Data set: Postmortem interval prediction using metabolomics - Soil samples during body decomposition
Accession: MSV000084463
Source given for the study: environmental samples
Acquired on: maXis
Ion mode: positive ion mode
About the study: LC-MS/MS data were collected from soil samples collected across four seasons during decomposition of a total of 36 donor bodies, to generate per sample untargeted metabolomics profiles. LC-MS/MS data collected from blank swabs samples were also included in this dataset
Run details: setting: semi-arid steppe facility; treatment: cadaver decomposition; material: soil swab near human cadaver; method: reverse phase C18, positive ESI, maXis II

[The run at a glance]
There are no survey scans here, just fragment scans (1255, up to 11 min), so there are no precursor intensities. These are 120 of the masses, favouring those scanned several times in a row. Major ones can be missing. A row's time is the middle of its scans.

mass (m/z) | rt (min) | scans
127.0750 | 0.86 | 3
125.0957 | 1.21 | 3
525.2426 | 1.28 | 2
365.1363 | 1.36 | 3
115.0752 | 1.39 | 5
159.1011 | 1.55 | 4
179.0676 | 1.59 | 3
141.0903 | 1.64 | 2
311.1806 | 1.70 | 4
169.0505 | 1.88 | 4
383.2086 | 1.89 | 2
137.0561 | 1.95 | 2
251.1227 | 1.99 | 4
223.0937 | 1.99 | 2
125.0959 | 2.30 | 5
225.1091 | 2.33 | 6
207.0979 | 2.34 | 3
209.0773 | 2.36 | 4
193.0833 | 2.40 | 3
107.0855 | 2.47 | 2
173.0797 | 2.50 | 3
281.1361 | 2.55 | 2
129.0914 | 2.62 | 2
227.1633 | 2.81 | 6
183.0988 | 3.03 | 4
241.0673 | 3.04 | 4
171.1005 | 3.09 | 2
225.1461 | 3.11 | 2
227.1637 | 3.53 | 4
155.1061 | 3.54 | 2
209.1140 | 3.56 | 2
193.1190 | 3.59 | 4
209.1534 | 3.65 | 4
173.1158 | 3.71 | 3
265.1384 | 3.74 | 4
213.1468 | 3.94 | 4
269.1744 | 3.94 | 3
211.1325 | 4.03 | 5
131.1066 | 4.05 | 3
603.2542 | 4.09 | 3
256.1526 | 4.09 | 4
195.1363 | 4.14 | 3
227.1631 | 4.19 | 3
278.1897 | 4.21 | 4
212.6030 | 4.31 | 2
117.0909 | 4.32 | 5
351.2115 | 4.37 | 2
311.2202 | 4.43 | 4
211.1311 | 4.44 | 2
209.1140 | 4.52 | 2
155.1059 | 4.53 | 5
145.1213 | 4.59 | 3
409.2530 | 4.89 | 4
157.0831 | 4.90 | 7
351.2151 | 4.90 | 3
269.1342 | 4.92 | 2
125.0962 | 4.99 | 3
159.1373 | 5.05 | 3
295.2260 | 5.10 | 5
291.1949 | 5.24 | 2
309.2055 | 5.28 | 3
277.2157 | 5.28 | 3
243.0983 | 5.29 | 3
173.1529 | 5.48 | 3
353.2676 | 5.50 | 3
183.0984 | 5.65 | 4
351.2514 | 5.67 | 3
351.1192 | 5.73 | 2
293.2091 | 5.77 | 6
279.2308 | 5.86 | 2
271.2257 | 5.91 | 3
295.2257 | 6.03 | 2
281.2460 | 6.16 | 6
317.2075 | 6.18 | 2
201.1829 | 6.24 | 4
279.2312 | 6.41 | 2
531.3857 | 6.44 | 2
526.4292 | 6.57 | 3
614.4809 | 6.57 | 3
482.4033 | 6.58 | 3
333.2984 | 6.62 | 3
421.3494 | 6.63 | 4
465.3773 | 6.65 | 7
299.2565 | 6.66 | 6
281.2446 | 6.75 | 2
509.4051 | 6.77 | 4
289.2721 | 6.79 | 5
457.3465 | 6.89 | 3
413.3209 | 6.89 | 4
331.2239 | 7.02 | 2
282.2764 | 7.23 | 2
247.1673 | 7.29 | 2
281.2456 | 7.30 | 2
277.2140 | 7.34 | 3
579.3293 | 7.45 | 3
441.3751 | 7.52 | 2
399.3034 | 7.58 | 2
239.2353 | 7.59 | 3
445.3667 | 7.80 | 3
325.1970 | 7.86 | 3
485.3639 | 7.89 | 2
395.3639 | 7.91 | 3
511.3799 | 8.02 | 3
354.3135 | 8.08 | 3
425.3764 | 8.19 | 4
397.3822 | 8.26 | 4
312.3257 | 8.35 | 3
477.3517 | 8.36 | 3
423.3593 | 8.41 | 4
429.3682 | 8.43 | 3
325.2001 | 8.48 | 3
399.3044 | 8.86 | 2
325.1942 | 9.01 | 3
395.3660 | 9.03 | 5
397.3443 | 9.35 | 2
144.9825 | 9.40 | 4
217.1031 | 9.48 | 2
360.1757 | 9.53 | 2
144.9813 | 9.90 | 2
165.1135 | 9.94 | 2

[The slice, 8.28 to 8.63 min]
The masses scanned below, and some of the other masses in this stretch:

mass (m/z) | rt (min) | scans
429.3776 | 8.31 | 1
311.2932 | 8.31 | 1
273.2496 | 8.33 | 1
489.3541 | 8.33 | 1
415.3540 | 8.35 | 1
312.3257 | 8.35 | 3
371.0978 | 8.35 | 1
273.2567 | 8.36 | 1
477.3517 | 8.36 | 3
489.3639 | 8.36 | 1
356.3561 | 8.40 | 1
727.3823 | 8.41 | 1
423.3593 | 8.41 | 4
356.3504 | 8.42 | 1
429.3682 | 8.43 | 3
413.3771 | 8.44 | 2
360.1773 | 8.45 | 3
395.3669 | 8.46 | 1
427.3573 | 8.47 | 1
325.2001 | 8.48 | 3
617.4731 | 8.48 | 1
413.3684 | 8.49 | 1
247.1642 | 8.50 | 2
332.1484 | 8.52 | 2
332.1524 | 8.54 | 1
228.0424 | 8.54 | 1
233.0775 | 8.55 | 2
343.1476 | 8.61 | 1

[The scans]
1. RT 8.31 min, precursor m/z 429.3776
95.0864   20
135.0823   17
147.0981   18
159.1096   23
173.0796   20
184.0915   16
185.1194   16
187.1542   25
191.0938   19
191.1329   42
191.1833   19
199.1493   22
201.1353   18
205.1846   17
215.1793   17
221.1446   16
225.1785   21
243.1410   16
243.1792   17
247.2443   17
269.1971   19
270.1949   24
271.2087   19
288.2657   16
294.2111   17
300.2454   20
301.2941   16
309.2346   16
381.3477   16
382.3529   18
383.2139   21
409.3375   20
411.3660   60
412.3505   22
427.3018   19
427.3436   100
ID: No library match. Formula: undetermined. Losses from the precursor: NH3 to 412.3505, H2O to 411.3660. Fragments with one fitting formula: 95.0864 C7H11+.

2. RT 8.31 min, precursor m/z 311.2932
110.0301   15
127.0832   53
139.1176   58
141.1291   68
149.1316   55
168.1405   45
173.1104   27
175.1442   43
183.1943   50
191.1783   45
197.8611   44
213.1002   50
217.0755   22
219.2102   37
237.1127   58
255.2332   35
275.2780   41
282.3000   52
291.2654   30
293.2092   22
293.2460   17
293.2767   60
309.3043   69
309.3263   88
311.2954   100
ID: Best ion formula, uncertain: C20H39O2+. This scan alone may not settle the call. Much of the strong signal is not assigned to this ion.

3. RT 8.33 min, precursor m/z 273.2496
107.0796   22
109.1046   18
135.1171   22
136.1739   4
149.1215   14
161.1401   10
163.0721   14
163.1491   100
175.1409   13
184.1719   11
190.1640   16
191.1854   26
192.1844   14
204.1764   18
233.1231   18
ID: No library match. Formula: undetermined. Fragments with one fitting formula: 107.0796 C3H11N2O2+.

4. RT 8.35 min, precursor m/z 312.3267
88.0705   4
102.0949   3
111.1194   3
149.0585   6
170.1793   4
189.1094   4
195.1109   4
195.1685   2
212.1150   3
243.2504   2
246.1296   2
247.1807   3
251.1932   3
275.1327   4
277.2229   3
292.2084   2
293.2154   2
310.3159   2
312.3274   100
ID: Best ion formula, uncertain: C20H42NO+. This scan alone may not settle the call.

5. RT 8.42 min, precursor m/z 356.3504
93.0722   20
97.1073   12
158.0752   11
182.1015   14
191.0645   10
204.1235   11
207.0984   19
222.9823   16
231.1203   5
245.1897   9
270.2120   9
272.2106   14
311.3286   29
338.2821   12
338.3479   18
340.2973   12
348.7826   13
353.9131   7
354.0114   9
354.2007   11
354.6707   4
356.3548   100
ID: Best ion formula, uncertain: C22H46NO2+. This scan alone may not settle the call.

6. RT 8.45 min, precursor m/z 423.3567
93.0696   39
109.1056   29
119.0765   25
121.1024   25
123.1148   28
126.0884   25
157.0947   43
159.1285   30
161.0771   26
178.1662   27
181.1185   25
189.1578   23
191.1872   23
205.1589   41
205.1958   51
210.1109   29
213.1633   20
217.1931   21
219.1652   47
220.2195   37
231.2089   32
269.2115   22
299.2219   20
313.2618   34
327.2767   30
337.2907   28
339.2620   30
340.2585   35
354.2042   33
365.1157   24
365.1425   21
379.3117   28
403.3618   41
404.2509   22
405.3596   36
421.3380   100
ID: Best ion formula, uncertain: C30H47O+. This scan alone may not settle the call. Much of the strong signal is not assigned to this ion.

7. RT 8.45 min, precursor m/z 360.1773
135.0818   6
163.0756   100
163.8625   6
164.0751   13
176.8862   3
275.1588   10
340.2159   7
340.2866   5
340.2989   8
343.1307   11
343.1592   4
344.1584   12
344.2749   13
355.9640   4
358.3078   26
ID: [M+NH4]+ of C20H22O5; probably Di(propylene glycol) dibenzoate, CC(COCC(C)OC(=O)c1ccccc1)OC(=O)c1ccccc1 or a near isomer. (p = 0.78). Class: Benzene and substituted derivatives. This scan alone may not settle the call.
Peaks:
163.0756: C10H11O2+ (loss of C10H15NO3)
135.0818: C9H11O+
Chance of each structure for C20H22O5 [M+NH4]+:
Di(propylene glycol) dibenzoate, CC(COCC(C)OC(=O)c1ccccc1)OC(=O)c1ccccc1 (46%)
2-(2-benzoyloxypropoxy)propyl benzoate, CC(COC(=O)c1ccccc1)OCC(C)OC(=O)c1ccccc1 (19%)
2-(1-benzoyloxypropan-2-yloxy)propyl benzoate, CC(COC(=O)c1ccccc1)OC(C)COC(=O)c1ccccc1 (9%)
3-(3-benzoyloxypropoxy)propyl benzoate, O=C(OCCCOCCCOC(=O)c1ccccc1)c1ccccc1 (8%)
something else (18%)

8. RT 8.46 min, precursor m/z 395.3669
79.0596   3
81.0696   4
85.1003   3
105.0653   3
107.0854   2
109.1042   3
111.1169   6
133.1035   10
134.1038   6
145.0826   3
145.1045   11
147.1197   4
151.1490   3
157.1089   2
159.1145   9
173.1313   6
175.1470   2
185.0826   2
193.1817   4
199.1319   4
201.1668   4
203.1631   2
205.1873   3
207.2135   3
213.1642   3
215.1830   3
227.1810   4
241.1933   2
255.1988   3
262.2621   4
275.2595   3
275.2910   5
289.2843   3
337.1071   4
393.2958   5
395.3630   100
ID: Best ion formula, uncertain: C29H47+. This scan alone may not settle the call.

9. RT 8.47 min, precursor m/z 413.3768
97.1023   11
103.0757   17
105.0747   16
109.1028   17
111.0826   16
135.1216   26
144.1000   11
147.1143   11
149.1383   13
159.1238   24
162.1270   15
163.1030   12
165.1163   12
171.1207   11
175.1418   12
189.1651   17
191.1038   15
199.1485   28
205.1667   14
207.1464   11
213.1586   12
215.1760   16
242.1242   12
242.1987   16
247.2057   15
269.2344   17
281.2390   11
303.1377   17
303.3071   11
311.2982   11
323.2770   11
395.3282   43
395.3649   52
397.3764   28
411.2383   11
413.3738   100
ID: Best ion formula, uncertain: C29H49O+. Much of the strong signal is not assigned to this ion.

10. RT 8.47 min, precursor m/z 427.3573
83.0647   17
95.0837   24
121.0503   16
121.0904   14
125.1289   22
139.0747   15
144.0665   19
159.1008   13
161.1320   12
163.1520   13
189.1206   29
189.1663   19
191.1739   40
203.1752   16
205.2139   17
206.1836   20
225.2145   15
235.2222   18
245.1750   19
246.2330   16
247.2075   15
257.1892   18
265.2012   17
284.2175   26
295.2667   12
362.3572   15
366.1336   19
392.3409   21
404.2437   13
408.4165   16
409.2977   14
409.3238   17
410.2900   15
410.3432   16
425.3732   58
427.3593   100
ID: Best ion formula, uncertain: C29H47O2+. This scan alone may not settle the call. Much of the strong signal is not assigned to this ion.

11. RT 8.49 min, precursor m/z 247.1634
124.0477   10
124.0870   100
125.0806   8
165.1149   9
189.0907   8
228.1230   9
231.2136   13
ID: Ion formula C12H19N6+; adduct and structure open. This scan alone may not settle the call. (p = 0.92).
Peaks:
165.1149: C8H13N4+ (loss of C4H6N2)
125.0806: C5H9N4+ (loss of C7H10N2)
124.0870: C6H10N3+ (loss of C6H9N3)

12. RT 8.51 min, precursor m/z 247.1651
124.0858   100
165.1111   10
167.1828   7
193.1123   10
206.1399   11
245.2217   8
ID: Best ion formula, uncertain: C12H19N6+. (p = 0.74).
Peaks:
206.1399: C10H16N5+ (loss of C2H3N)
124.0858: C6H10N3+ (loss of C6H9N3)

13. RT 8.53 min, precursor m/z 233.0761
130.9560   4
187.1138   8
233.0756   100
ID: Best ion formula, uncertain: C11H14NaO4+. Another ion of the same compound would help confirm this.

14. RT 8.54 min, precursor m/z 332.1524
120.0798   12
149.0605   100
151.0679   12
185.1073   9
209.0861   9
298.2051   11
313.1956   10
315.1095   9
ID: Likely Diethylene glycol dibenzoate, O=C(OCCOCCOC(=O)c1ccccc1)c1ccccc1 (C18H18O5, [M+NH4]+). This scan alone may not settle the call. (p = 0.73).
Peaks:
149.0605: C9H9O2+ (piece *CCOC(=O)c1ccccc1)
Chance of each structure for C18H18O5 [M+NH4]+:
Diethylene glycol dibenzoate, O=C(OCCOCCOC(=O)c1ccccc1)c1ccccc1 (73%)
something else (27%)

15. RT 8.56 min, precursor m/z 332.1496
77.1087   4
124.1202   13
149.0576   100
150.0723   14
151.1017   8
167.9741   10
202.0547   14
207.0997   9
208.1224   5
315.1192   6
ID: Ion formula C18H22NO5+; adduct and structure open. This scan alone may not settle the call. Much of the strong signal is not assigned to this ion.

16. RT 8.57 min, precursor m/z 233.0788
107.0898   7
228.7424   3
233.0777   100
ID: Ion formula C11H14NaO4+; adduct and structure open. Another ion of the same compound would help confirm this.

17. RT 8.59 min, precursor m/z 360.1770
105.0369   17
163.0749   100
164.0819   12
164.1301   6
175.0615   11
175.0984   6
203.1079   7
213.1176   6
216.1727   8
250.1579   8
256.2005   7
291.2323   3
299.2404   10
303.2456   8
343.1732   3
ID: [M+NH4]+ of C20H22O5; probably Di(propylene glycol) dibenzoate, CC(COCC(C)OC(=O)c1ccccc1)OC(=O)c1ccccc1 or a near isomer. (p = 0.77). Class: Benzene and substituted derivatives. This scan alone may not settle the call.
Peaks:
250.1579: C18H20N+ (loss of C2H6O5)
216.1727: C15H22N+ (loss of C5H4O5)
203.1079: C13H15O2+ (loss of C7H11NO3)
175.0615: C7H11O5+ (loss of C13H15N)
163.0749: C10H11O2+ (loss of C10H15NO3)
Chance of each structure for C20H22O5 [M+NH4]+:
Di(propylene glycol) dibenzoate, CC(COCC(C)OC(=O)c1ccccc1)OC(=O)c1ccccc1 (46%)
2-(2-benzoyloxypropoxy)propyl benzoate, CC(COC(=O)c1ccccc1)OCC(C)OC(=O)c1ccccc1 (19%)
2-(1-benzoyloxypropan-2-yloxy)propyl benzoate, CC(COC(=O)c1ccccc1)OC(C)COC(=O)c1ccccc1 (9%)
3-(3-benzoyloxypropoxy)propyl benzoate, O=C(OCCCOCCCOC(=O)c1ccccc1)c1ccccc1 (8%)
something else (18%)

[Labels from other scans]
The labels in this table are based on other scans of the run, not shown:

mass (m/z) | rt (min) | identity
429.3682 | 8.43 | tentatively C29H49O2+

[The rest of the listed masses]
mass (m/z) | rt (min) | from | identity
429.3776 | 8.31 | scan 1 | unassigned
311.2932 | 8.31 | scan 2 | tentatively C20H39O2+ (the spectrum may be mixed)
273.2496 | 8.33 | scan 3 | unassigned
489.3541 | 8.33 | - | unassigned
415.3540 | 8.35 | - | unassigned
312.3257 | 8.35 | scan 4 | tentatively C20H42NO+
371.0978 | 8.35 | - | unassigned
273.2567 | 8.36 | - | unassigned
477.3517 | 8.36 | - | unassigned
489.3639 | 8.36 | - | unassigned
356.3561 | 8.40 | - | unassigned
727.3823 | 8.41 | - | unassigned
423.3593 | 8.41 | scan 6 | tentatively C30H47O+ (the spectrum may be mixed)
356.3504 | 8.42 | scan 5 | tentatively C22H46NO2+
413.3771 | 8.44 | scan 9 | tentatively C29H49O+ (the spectrum may be mixed)
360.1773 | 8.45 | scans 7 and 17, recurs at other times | likely Di(propylene glycol) dibenzoate or an isomer, C20H22O5 [M+NH4]+, usually a lab contaminant (perhaps background, or a peak's tail)
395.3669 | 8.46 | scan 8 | tentatively C29H47+
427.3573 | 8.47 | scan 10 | tentatively C29H47O2+ (the spectrum may be mixed)
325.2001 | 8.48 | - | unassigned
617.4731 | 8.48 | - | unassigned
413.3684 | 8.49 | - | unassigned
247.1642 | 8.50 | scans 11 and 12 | probably C12H19N6+
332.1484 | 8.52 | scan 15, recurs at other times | probably C18H22NO5+ (the spectrum may be mixed) (perhaps background, or a peak's tail)
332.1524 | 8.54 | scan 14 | likely Diethylene glycol dibenzoate, C18H18O5 [M+NH4]+, usually a lab contaminant
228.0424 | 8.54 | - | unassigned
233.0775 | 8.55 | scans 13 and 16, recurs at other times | tentatively C11H14NaO4+ (perhaps background, or a peak's tail)
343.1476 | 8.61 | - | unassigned